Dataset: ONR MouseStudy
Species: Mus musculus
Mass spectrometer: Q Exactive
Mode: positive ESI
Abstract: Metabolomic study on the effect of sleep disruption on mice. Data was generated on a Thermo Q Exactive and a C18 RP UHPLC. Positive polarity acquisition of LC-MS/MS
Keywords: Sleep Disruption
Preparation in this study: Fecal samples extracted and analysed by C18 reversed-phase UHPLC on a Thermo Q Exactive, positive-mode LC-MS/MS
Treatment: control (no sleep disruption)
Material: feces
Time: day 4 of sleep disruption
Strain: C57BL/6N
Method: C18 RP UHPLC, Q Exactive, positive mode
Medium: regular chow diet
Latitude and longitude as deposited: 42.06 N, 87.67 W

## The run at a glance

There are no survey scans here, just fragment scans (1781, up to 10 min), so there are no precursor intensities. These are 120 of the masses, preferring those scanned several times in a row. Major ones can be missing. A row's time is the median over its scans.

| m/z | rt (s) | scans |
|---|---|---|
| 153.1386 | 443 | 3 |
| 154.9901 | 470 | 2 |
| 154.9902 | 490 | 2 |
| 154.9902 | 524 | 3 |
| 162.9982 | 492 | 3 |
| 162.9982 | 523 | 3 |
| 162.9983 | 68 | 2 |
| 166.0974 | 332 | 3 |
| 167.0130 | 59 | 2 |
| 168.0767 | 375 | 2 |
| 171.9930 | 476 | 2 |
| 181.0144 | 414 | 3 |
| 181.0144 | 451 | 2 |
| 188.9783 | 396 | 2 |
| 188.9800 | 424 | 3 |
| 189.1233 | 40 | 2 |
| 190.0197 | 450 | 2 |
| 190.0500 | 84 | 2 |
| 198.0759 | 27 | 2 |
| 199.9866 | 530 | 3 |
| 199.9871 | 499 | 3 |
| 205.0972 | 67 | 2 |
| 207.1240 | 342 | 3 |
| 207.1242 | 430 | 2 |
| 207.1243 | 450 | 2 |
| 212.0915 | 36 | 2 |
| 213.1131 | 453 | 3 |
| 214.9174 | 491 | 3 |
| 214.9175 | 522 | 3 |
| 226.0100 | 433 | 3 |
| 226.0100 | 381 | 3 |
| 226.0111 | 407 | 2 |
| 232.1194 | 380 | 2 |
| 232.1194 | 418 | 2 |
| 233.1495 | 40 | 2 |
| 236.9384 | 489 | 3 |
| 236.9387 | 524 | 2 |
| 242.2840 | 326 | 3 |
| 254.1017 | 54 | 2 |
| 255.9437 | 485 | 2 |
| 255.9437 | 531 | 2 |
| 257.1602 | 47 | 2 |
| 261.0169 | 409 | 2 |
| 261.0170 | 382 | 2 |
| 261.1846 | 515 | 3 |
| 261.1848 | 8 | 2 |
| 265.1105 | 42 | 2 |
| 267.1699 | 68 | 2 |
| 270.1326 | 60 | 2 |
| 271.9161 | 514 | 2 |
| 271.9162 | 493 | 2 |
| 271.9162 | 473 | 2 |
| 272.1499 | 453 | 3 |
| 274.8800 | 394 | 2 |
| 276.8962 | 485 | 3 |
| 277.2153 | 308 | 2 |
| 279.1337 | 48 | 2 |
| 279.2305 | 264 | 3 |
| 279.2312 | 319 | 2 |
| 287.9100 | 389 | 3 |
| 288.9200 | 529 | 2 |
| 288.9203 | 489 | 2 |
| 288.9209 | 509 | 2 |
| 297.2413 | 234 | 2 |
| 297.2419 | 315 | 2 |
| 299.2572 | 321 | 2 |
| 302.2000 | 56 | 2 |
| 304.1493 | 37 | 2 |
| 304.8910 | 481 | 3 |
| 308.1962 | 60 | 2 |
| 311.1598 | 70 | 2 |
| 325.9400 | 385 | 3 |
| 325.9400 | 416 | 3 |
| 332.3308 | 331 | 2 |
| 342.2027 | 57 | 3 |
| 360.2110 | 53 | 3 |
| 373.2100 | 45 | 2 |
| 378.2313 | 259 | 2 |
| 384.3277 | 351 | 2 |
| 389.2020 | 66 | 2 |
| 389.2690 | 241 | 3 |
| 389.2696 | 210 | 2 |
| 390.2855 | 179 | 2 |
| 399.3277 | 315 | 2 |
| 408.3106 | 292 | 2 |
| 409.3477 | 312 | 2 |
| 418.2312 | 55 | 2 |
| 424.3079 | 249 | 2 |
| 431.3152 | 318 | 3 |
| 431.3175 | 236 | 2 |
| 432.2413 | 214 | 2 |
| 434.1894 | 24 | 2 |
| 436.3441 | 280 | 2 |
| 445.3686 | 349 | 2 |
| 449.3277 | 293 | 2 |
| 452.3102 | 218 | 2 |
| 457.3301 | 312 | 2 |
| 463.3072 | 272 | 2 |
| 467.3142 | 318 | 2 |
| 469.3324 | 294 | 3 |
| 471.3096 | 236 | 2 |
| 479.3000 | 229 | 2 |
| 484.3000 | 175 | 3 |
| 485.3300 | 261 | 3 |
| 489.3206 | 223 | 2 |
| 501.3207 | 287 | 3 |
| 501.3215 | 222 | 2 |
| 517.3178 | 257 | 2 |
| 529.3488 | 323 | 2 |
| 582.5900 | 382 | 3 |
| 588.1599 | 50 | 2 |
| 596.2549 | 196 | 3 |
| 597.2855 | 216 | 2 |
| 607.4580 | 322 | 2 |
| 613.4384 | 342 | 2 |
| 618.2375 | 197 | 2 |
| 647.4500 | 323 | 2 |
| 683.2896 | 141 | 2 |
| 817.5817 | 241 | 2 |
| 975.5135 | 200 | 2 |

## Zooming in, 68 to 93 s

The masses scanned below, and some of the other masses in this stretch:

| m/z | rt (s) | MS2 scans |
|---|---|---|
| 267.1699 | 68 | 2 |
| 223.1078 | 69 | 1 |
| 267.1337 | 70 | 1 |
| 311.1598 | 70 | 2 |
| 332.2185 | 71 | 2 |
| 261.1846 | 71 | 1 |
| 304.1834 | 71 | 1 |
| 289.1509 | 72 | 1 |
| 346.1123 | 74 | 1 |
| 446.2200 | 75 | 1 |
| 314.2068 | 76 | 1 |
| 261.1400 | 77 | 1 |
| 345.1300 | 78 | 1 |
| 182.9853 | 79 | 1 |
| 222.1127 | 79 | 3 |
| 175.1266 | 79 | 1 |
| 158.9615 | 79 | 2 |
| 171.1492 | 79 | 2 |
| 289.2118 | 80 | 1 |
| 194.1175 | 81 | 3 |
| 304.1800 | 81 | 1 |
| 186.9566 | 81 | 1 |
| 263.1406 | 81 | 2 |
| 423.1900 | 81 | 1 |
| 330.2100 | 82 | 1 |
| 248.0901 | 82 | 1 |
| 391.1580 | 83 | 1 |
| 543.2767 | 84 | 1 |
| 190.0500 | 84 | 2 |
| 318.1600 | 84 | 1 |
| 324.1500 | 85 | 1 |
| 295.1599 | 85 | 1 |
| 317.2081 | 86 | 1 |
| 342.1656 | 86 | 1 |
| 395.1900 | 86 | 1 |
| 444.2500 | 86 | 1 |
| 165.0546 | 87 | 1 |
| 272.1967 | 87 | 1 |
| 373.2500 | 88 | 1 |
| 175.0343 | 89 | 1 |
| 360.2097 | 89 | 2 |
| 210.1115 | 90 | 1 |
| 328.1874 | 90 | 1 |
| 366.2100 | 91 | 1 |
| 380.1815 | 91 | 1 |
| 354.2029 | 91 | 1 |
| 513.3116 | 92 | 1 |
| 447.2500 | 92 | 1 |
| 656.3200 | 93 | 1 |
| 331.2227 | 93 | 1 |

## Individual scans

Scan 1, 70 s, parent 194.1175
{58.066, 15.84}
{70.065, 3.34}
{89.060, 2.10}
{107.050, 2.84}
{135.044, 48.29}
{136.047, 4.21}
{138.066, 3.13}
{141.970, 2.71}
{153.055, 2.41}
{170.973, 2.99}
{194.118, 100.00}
Ion C11H16NO2+, likely [M]+ of C11H16NO2; structure open.
Possible structures for C11H16NO2 [M]+ (probability):
- 0.55 (4-carboxyphenyl)methyl-trimethylazanium, C[N+](C)(C)Cc1ccc(C(=O)O)cc1
- 0.06 (3-carboxyphenyl)methyl-trimethylazanium, C[N+](C)(C)Cc1cccc(C(=O)O)c1
- 0.39 none of these
Peak formulas, by exact mass:
- 194.118 = C11H16NO2+ (precursor)
- 135.044 = C8H7O2+ (C3H9N lost)
- 107.050 = C7H7O+ (C4H9NO lost)
- 70.065 = C4H8N+ (C7H8O2 lost)
- 58.066 = C3H8N+ (C8H8O2 lost)

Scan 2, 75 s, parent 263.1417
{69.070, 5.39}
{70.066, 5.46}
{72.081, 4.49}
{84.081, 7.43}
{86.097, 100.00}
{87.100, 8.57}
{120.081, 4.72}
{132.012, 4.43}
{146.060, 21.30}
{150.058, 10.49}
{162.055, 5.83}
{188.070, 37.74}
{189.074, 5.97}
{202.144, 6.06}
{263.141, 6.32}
[M+H]+ of C11H22N2O3S; a weak lead is H-Ile-Met-OH, CCC(C)C(N)C(=O)NC(CCSC)C(=O)O or something close to it.
Possible structures for C11H22N2O3S [M+H]+ (probability):
- 0.45 H-Ile-Met-OH, CCC(C)C(N)C(=O)NC(CCSC)C(=O)O
- 0.05 Leu-met, CSCCC(NC(=O)C(N)CC(C)C)C(=O)O
- 0.50 none of these
Peak formulas, by exact mass:
- 263.141 = C11H23N2O3S+ (precursor)
- 202.144 = C10H20NO3+ (CH3NS lost)
- 150.058 = C5H12NO2S+ (C6H11NO lost)
- 132.012 = C4H6NO2S+ (C7H17NO lost)
- 120.081 = C8H10N+
- 86.097 = C5H12N+ (C6H11NO3S lost)
- 84.081 = C5H10N+ (C6H13NO3S lost)
- 72.081 = C4H10N+ (C7H13NO3S lost)
- 70.066 = C4H8N+ (C7H15NO3S lost)
- 69.070 = C5H9+ (C6H14N2O3S lost)

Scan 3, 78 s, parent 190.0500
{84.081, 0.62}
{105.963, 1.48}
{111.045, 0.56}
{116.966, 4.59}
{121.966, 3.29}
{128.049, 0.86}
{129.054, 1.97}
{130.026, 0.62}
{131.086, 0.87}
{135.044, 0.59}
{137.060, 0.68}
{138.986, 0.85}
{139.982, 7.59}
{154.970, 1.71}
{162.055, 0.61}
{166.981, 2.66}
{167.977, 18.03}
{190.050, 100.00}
Tentative composition C10H8NO3+.

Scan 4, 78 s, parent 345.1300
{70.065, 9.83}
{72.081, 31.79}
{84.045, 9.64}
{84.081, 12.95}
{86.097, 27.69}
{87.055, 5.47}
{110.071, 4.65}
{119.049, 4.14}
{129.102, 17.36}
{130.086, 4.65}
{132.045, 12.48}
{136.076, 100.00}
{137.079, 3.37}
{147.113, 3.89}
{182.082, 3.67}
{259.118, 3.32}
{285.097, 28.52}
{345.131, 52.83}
Tentative formulas, best first: C14H21N2O8+ 0.20. Small ions: 87.055 C3H7N2O+, 86.097 C5H12N+, 84.081 C5H10N+, 84.045 C4H6NO+, 72.081 C4H10N+, 70.065 C4H8N+. Often a marker: 86.097 (leucine or isoleucine immonium); isomers are possible.

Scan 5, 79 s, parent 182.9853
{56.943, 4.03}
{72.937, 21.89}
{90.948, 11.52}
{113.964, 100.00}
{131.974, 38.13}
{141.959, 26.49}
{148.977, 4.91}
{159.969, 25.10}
Likely inorganic or metal-containing ion.

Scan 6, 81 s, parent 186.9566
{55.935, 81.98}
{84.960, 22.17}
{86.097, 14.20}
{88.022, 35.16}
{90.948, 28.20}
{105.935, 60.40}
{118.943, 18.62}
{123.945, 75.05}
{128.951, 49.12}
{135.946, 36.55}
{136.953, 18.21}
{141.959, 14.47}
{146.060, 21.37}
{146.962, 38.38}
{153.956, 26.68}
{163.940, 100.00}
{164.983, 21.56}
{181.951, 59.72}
Likely inorganic or metal-containing ion.

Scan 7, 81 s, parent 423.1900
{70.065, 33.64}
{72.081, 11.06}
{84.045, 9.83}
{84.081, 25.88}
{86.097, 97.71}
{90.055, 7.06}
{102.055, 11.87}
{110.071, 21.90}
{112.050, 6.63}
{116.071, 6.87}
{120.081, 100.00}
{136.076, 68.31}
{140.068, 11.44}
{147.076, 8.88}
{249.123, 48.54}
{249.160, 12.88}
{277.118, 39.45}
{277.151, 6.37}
Ion C19H27N4O7+, likely [M+H]+ of C19H26N4O7; structure open.
Possible structures for C19H26N4O7 [M+H]+ (probability):
- 0.15 Phe-Glu-Gln, NC(=O)CCC(NC(=O)C(CCC(=O)O)NC(=O)C(N)Cc1ccccc1)C(=O)O
- 0.04 Phe-Gln-Glu, NC(=O)CCC(NC(=O)C(N)Cc1ccccc1)C(=O)NC(CCC(=O)O)C(=O)O
- 0.81 none of these
Peak formulas, by exact mass:
- 277.151 = C10H21N4O5+ (C9H6O2 lost)
- 277.118 = C14H17N2O4+ (C5H10N2O3 lost)
- 249.160 = C14H21N2O2+ (C5H6N2O5 lost)
- 249.123 = C13H17N2O3+ (C6H10N2O4 lost)
- 147.076 = C5H11N2O3+
- 140.068 = C5H8N4O+•
- 136.076 = C8H10NO+
- 120.081 = C8H10N+
- 116.071 = C5H10NO2+
- 112.050 = C4H6N3O+
- 110.071 = C5H8N3+
- 102.055 = C4H8NO2+
- 90.055 = C3H8NO2+
- 86.097 = C5H12N+
- 84.081 = C5H10N+
- 84.045 = C4H6NO+
- 72.081 = C4H10N+
- 70.065 = C4H8N+

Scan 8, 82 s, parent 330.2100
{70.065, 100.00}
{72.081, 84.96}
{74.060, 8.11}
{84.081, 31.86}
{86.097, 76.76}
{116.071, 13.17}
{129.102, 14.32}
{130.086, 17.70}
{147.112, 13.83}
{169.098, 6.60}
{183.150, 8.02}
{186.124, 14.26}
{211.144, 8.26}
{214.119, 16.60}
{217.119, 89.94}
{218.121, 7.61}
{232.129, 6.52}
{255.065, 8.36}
Tentative composition C13H32NO8+. The call may need more than this one scan.

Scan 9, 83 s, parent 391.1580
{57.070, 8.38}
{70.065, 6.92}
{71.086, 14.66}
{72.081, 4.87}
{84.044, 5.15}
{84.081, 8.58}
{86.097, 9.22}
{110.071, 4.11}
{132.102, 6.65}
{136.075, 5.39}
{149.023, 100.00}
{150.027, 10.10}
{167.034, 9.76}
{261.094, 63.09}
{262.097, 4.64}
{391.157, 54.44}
Small ions: 86.097 C5H12N+, 84.081 C5H10N+, 84.044 C4H6NO+, 71.086 C5H11+, 70.065 C4H8N+, 57.070 C4H9+.

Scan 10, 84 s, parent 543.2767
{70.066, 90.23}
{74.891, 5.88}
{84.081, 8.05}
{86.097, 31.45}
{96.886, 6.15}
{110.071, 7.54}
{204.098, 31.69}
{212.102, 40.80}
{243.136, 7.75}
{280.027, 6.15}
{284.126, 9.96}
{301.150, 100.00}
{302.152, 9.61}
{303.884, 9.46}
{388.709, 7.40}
Ion C23H39N6O9+, likely [M+H]+ of C23H38N6O9; structure open.
Peak formulas, by exact mass:
- 212.102 = C9H14N3O3+
- 204.098 = C7H14N3O4+
- 110.071 = C5H8N3+
- 86.097 = C5H12N+
- 84.081 = C5H10N+
- 70.066 = C4H8N+

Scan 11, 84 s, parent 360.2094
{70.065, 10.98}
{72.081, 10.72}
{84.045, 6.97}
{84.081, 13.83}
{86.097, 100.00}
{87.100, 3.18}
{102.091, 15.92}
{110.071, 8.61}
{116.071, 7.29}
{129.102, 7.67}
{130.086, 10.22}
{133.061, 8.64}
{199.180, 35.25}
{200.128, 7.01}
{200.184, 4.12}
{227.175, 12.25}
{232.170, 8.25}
[M+H]+ of C16H29N3O6; a weak lead is Leu-Ile-Asp, CCC(C)C(NC(=O)C(N)CC(C)C)C(=O)NC(CC(=O)O)C(=O)O or something close to it.
Peak formulas, by exact mass:
- 232.170 = C15H22NO+
- 227.175 = C12H23N2O2+ (C4H7NO4 lost)
- 200.128 = C10H18NO3+ (C6H12N2O3 lost)
- 199.180 = C11H23N2O+ (C5H7NO5 lost)
- 133.061 = C4H9N2O3+
- 130.086 = C6H12NO2+
- 129.102 = C6H13N2O+
- 116.071 = C5H10NO2+
- 110.071 = C5H8N3+
- 102.091 = C5H12NO+
- 86.097 = C5H12N+
- 84.081 = C5H10N+
- 84.045 = C4H6NO+
- 72.081 = C4H10N+
- 70.065 = C4H8N+

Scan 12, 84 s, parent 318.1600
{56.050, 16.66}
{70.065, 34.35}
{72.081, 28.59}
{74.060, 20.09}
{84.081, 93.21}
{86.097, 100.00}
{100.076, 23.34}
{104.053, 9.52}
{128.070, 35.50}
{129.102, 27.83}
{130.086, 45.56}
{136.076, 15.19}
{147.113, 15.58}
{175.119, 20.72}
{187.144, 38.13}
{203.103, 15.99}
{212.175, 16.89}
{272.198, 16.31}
Small ions: 136.076 C8H10NO+, 86.097 C5H12N+, 84.081 C5H10N+, 74.060 C3H8NO+, 72.081 C4H10N+, 70.065 C4H8N+, 56.050 C3H6N+. Often a marker: 136.076 (tyrosine immonium), 86.097 (leucine or isoleucine immonium), 84.081 (lysine or pipecolate immonium); isomers are possible.

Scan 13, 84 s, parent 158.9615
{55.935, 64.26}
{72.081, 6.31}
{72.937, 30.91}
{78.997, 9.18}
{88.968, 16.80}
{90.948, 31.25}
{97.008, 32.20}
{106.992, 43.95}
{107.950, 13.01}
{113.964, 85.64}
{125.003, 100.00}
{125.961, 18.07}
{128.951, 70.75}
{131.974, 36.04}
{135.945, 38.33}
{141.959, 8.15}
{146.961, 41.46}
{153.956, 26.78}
Likely salt cluster ion.

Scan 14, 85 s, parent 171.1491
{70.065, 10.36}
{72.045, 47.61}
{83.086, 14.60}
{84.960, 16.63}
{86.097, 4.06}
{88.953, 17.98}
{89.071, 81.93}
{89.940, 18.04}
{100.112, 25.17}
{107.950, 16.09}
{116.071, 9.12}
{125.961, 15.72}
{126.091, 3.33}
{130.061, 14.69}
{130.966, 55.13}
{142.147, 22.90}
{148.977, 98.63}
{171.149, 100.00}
Ion C9H19N2O+, likely [M+H]+ of C9H18N2O; structure open.

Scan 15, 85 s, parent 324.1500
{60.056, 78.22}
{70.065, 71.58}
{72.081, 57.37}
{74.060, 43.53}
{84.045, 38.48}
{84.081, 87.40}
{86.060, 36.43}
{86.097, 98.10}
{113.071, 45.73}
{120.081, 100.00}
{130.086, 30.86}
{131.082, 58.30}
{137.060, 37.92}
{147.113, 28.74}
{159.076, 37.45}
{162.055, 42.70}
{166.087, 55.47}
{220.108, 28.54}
Small ions: 120.081 C8H10N+, 113.071 C5H9N2O+, 86.097 C5H12N+, 86.060 C4H8NO+, 84.081 C5H10N+, 84.045 C4H6NO+, 74.060 C3H8NO+, 72.081 C4H10N+, 70.065 C4H8N+. Often a marker: 120.081 (phenylalanine immonium), 86.097 (leucine or isoleucine immonium), 84.081 (lysine or pipecolate immonium); isomers are possible.

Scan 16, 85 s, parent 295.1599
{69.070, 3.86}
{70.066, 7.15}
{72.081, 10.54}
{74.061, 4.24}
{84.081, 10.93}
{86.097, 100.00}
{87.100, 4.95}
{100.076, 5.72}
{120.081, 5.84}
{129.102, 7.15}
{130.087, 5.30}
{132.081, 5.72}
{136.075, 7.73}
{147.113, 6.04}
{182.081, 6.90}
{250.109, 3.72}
Small ions: 132.081 C9H10N+, 120.081 C8H10N+, 86.097 C5H12N+, 84.081 C5H10N+, 72.081 C4H10N+, 70.066 C4H8N+. Often a marker: 86.097 (leucine or isoleucine immonium); isomers are possible.

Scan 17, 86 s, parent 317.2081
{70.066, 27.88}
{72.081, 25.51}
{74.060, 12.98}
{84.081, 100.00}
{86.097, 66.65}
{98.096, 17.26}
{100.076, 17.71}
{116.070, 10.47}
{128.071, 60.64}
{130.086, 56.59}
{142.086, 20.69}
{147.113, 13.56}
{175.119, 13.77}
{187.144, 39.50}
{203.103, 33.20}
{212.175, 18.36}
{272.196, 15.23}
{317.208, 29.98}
Ion C15H29N2O5+, likely [M+H]+ of C15H28N2O5; structure open. Likely class: Carboxylic acids and derivatives. This scan alone may not settle the call.
Possible structures for C15H28N2O5 [M+H]+ (probability):
- 0.08 9-[[(1S)-5-amino-1-carboxypentyl]amino]-9-oxononanoic acid, NCCCCC(NC(=O)CCCCCCCC(=O)O)C(=O)O (in silico)
- 0.04 CCCCCCCC(=O)NC(C)C(=O)NC(C(=O)O)C(C)O (in silico)
- 0.03 9-[[(5S)-5-amino-5-carboxypentyl]amino]-9-oxononanoic acid, NC(CCCCNC(=O)CCCCCCCC(=O)O)C(=O)O
- 0.85 none of these
Peak formulas, by exact mass:
- 317.208 = C15H29N2O5+ (precursor)
- 203.103 = C8H15N2O4+ (C7H14O lost)
- 187.144 = C9H19N2O2+ (C6H10O3 lost)
- 147.113 = C6H15N2O2+ (C9H14O3 lost)
- 142.086 = C7H12NO2+ (C8H17NO3 lost)
- 130.086 = C6H12NO2+ (C9H17NO3 lost)
- 128.071 = C6H10NO2+ (C9H19NO3 lost)
- 116.070 = C5H10NO2+
- 100.076 = C5H10NO+
- 98.096 = C6H12N+
- 86.097 = C5H12N+
- 84.081 = C5H10N+
- 74.060 = C3H8NO+
- 72.081 = C4H10N+
- 70.066 = C4H8N+

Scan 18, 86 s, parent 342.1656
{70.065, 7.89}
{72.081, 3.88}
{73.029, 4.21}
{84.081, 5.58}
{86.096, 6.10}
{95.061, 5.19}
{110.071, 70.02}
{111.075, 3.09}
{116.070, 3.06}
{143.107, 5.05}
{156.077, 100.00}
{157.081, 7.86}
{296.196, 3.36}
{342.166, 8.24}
Tentative formulas, best first: C15H24N3O6+ 0.27. Small ions: 95.061 C5H7N2+, 86.096 C5H12N+, 84.081 C5H10N+, 70.065 C4H8N+.

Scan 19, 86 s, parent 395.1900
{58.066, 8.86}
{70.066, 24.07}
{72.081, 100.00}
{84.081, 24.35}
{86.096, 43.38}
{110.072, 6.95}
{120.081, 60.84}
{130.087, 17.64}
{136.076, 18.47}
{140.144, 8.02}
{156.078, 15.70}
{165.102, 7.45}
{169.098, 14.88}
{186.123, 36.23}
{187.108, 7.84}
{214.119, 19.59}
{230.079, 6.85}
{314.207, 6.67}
[M+H]+ of C18H26N4O6; probably Phe-Gln-Thr, CC(O)C(NC(=O)C(CCC(N)=O)NC(=O)C(N)Cc1ccccc1)C(=O)O or a near isomer.
Peak formulas, by exact mass:
- 214.119 = C9H16N3O3+ (C9H11NO3 lost)
- 187.108 = C8H15N2O3+
- 186.123 = C8H16N3O2+
- 169.098 = C8H13N2O2+
- 165.102 = C9H13N2O+
- 156.078 = C6H10N3O2+
- 140.144 = C9H18N+
- 136.076 = C8H10NO+
- 130.087 = C6H12NO2+
- 120.081 = C8H10N+
- 110.072 = C5H8N3+
- 86.096 = C5H12N+
- 84.081 = C5H10N+
- 72.081 = C4H10N+
- 70.066 = C4H8N+
- 58.066 = C3H8N+

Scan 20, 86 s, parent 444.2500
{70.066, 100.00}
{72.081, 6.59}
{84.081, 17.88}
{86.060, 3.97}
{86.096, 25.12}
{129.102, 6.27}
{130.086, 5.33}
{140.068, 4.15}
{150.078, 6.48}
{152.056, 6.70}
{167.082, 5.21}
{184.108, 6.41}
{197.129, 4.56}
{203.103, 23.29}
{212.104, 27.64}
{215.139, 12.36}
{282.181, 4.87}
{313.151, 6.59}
Tentative formulas, best first: C24H34N3O5+ 0.20. Small ions: 86.096 C5H12N+, 84.081 C5H10N+, 72.081 C4H10N+, 70.066 C4H8N+. Often a marker: 86.096 (leucine or isoleucine immonium), 84.081 (lysine or pipecolate immonium), 70.066 (proline immonium); isomers are possible.

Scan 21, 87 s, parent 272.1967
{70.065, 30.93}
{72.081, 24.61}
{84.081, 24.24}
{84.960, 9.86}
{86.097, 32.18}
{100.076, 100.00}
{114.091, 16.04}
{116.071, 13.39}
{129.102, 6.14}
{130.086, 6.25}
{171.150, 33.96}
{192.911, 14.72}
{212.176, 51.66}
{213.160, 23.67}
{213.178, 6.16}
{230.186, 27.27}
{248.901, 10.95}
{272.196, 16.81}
[M+H]+ of C13H25N3O3; best candidate, uncertain: N-[4-[3-acetamidopropyl(acetyl)amino]butyl]acetamide, CC(=O)NCCCCN(CCCNC(C)=O)C(C)=O. Likely class: Carboxylic acids and derivatives.
Possible structures for C13H25N3O3 [M+H]+ (probability):
- 0.56 N-[4-[3-acetamidopropyl(acetyl)amino]butyl]acetamide, CC(=O)NCCCCN(CCCNC(C)=O)C(C)=O
- 0.44 none of these
Peak formulas, by exact mass:
- 272.196 = C13H26N3O3+ (precursor)
- 230.186 = C11H24N3O2+ (C2H2O lost)
- 213.160 = C11H21N2O2+ (C2H5NO lost)
- 212.176 = C11H22N3O+ (C2H4O2 lost)
- 171.150 = C9H19N2O+ (C4H7NO2 lost)
- 130.086 = C6H12NO2+ (C7H14N2O lost)
- 129.102 = C6H13N2O+ (C7H13NO2 lost)
- 116.071 = C5H10NO2+ (C8H16N2O lost)
- 114.091 = C6H12NO+ (C7H14N2O2 lost)
- 100.076 = C5H10NO+ (C8H16N2O2 lost)
- 86.097 = C5H12N+ (C8H14N2O3 lost)
- 84.081 = C5H10N+ (C8H16N2O3 lost)
- 72.081 = C4H10N+
- 70.065 = C4H8N+

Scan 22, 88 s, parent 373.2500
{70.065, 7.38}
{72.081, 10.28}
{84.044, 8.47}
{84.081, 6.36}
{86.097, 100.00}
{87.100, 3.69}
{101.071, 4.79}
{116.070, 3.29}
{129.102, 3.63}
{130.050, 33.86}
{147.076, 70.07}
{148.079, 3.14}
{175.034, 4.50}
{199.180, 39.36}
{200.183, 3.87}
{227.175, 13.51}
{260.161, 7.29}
Small ions: 130.050 C5H8NO3+, 86.097 C5H12N+, 84.081 C5H10N+, 84.044 C4H6NO+, 72.081 C4H10N+, 70.065 C4H8N+. Often a marker: 86.097 (leucine or isoleucine immonium); isomers are possible.

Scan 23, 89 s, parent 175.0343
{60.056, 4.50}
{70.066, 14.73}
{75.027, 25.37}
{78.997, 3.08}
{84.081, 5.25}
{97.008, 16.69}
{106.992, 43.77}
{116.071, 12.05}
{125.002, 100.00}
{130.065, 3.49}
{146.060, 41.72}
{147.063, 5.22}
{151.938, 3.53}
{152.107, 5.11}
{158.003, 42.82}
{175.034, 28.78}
Not annotated.

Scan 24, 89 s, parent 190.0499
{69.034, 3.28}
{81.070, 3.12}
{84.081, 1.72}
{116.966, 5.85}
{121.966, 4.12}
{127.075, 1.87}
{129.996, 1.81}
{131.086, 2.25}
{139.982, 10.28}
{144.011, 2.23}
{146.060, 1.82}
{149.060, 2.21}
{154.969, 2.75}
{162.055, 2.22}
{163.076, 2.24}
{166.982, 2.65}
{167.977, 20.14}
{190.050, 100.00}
Tentative composition C10H8NO3+.

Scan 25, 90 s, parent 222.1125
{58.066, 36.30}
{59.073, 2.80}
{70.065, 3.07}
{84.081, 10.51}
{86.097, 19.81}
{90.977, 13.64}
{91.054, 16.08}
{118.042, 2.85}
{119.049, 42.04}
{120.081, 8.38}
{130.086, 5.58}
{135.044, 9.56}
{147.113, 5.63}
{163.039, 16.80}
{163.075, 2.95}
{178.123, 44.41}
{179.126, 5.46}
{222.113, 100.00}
Tentative composition C12H16NO3+.
Peak formulas, by exact mass:
- 222.113 = C12H16NO3+ (precursor)
- 178.123 = C11H16NO+ (CO2 lost)
- 163.075 = C10H11O2+ (C2H5NO lost)
- 163.039 = C9H7O3+ (C3H9N lost)
- 135.044 = C8H7O2+ (C4H9NO lost)
- 130.086 = C6H12NO2+ (C6H4O lost)
- 120.081 = C8H10N+ (C4H6O3 lost)
- 119.049 = C8H7O+ (C4H9NO2 lost)
- 91.054 = C7H7+ (C5H9NO3 lost)
- 86.097 = C5H12N+ (C7H4O3 lost)
- 84.081 = C5H10N+ (C7H6O3 lost)
- 70.065 = C4H8N+ (C8H8O3 lost)
- 58.066 = C3H8N+ (C9H8O3 lost)

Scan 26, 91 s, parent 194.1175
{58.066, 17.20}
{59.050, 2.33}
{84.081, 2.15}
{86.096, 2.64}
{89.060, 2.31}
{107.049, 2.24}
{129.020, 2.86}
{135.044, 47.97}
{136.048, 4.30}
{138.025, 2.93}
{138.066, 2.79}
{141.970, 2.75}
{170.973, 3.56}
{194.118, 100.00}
Ion C11H16NO2+, likely [M]+ of C11H16NO2; structure open.
Possible structures for C11H16NO2 [M]+ (probability):
- 0.55 (4-carboxyphenyl)methyl-trimethylazanium, C[N+](C)(C)Cc1ccc(C(=O)O)cc1
- 0.06 (3-carboxyphenyl)methyl-trimethylazanium, C[N+](C)(C)Cc1cccc(C(=O)O)c1
- 0.39 none of these
Peak formulas, by exact mass:
- 194.118 = C11H16NO2+ (precursor)
- 135.044 = C8H7O2+ (C3H9N lost)
- 107.049 = C7H7O+ (C4H9NO lost)
- 86.096 = C5H12N+ (C6H4O2 lost)
- 84.081 = C5H10N+ (C6H6O2 lost)
- 59.050 = C3H7O+ (C8H9NO lost)
- 58.066 = C3H8N+ (C8H8O2 lost)

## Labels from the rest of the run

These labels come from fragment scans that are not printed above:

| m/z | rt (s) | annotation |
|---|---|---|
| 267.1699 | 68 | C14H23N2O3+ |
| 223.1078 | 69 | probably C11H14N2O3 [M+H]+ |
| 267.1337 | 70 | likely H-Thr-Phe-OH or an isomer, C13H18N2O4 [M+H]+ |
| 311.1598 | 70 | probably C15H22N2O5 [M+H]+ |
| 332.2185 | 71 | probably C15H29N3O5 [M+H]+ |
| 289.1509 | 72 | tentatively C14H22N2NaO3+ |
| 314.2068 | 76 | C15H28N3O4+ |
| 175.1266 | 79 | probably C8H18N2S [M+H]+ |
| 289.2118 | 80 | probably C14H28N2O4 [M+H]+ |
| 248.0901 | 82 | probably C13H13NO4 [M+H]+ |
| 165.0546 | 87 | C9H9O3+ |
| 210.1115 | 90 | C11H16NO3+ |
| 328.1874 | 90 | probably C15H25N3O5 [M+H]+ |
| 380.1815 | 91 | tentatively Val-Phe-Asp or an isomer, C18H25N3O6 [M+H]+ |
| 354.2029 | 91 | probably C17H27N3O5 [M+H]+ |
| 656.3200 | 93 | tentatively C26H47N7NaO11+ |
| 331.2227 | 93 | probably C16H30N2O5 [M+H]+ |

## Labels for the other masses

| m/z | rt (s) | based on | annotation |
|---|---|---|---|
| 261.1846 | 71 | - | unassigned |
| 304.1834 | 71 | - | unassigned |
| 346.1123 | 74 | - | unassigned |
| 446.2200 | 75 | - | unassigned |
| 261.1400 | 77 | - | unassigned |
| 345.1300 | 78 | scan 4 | unassigned |
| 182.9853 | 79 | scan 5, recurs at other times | probably an inorganic or metal-containing ion (perhaps background, or a peak's tail) |
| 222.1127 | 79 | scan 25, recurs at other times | tentatively C12H16NO3+ (perhaps background, or a peak's tail) |
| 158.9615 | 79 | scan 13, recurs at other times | probably a salt cluster ion (perhaps background, or a peak's tail) |
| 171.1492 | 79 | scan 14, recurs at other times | probably C9H18N2O [M+H]+ (perhaps background, or a peak's tail) |
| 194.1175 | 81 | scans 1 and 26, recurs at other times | probably C11H16NO2 [M]+ (perhaps background, or a peak's tail) |
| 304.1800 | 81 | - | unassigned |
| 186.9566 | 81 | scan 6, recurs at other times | probably an inorganic or metal-containing ion (perhaps background, or a peak's tail) |
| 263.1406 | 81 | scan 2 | tentatively H-Ile-Met-OH or an isomer, C11H22N2O3S [M+H]+ |
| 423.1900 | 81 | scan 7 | probably C19H26N4O7 [M+H]+ |
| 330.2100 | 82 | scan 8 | tentatively C13H32NO8+ |
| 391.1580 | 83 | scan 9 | unassigned |
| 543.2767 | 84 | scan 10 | probably C23H38N6O9 [M+H]+ |
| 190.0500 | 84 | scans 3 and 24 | tentatively C10H8NO3+ |
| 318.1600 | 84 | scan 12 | unassigned |
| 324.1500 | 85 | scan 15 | unassigned |
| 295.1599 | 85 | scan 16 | unassigned |
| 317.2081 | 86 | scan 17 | probably C15H28N2O5 [M+H]+ |
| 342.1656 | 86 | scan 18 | unassigned |
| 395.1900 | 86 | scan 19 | likely Phe-Gln-Thr or an isomer, C18H26N4O6 [M+H]+ |
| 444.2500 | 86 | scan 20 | unassigned |
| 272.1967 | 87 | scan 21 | tentatively N-[4-[3-acetamidopropyl(acetyl)amino]butyl]acetamide, C13H25N3O3 [M+H]+ |
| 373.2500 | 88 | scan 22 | unassigned |
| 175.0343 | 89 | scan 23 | unassigned |
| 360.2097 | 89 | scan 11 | tentatively Leu-Ile-Asp or an isomer, C16H29N3O6 [M+H]+ |
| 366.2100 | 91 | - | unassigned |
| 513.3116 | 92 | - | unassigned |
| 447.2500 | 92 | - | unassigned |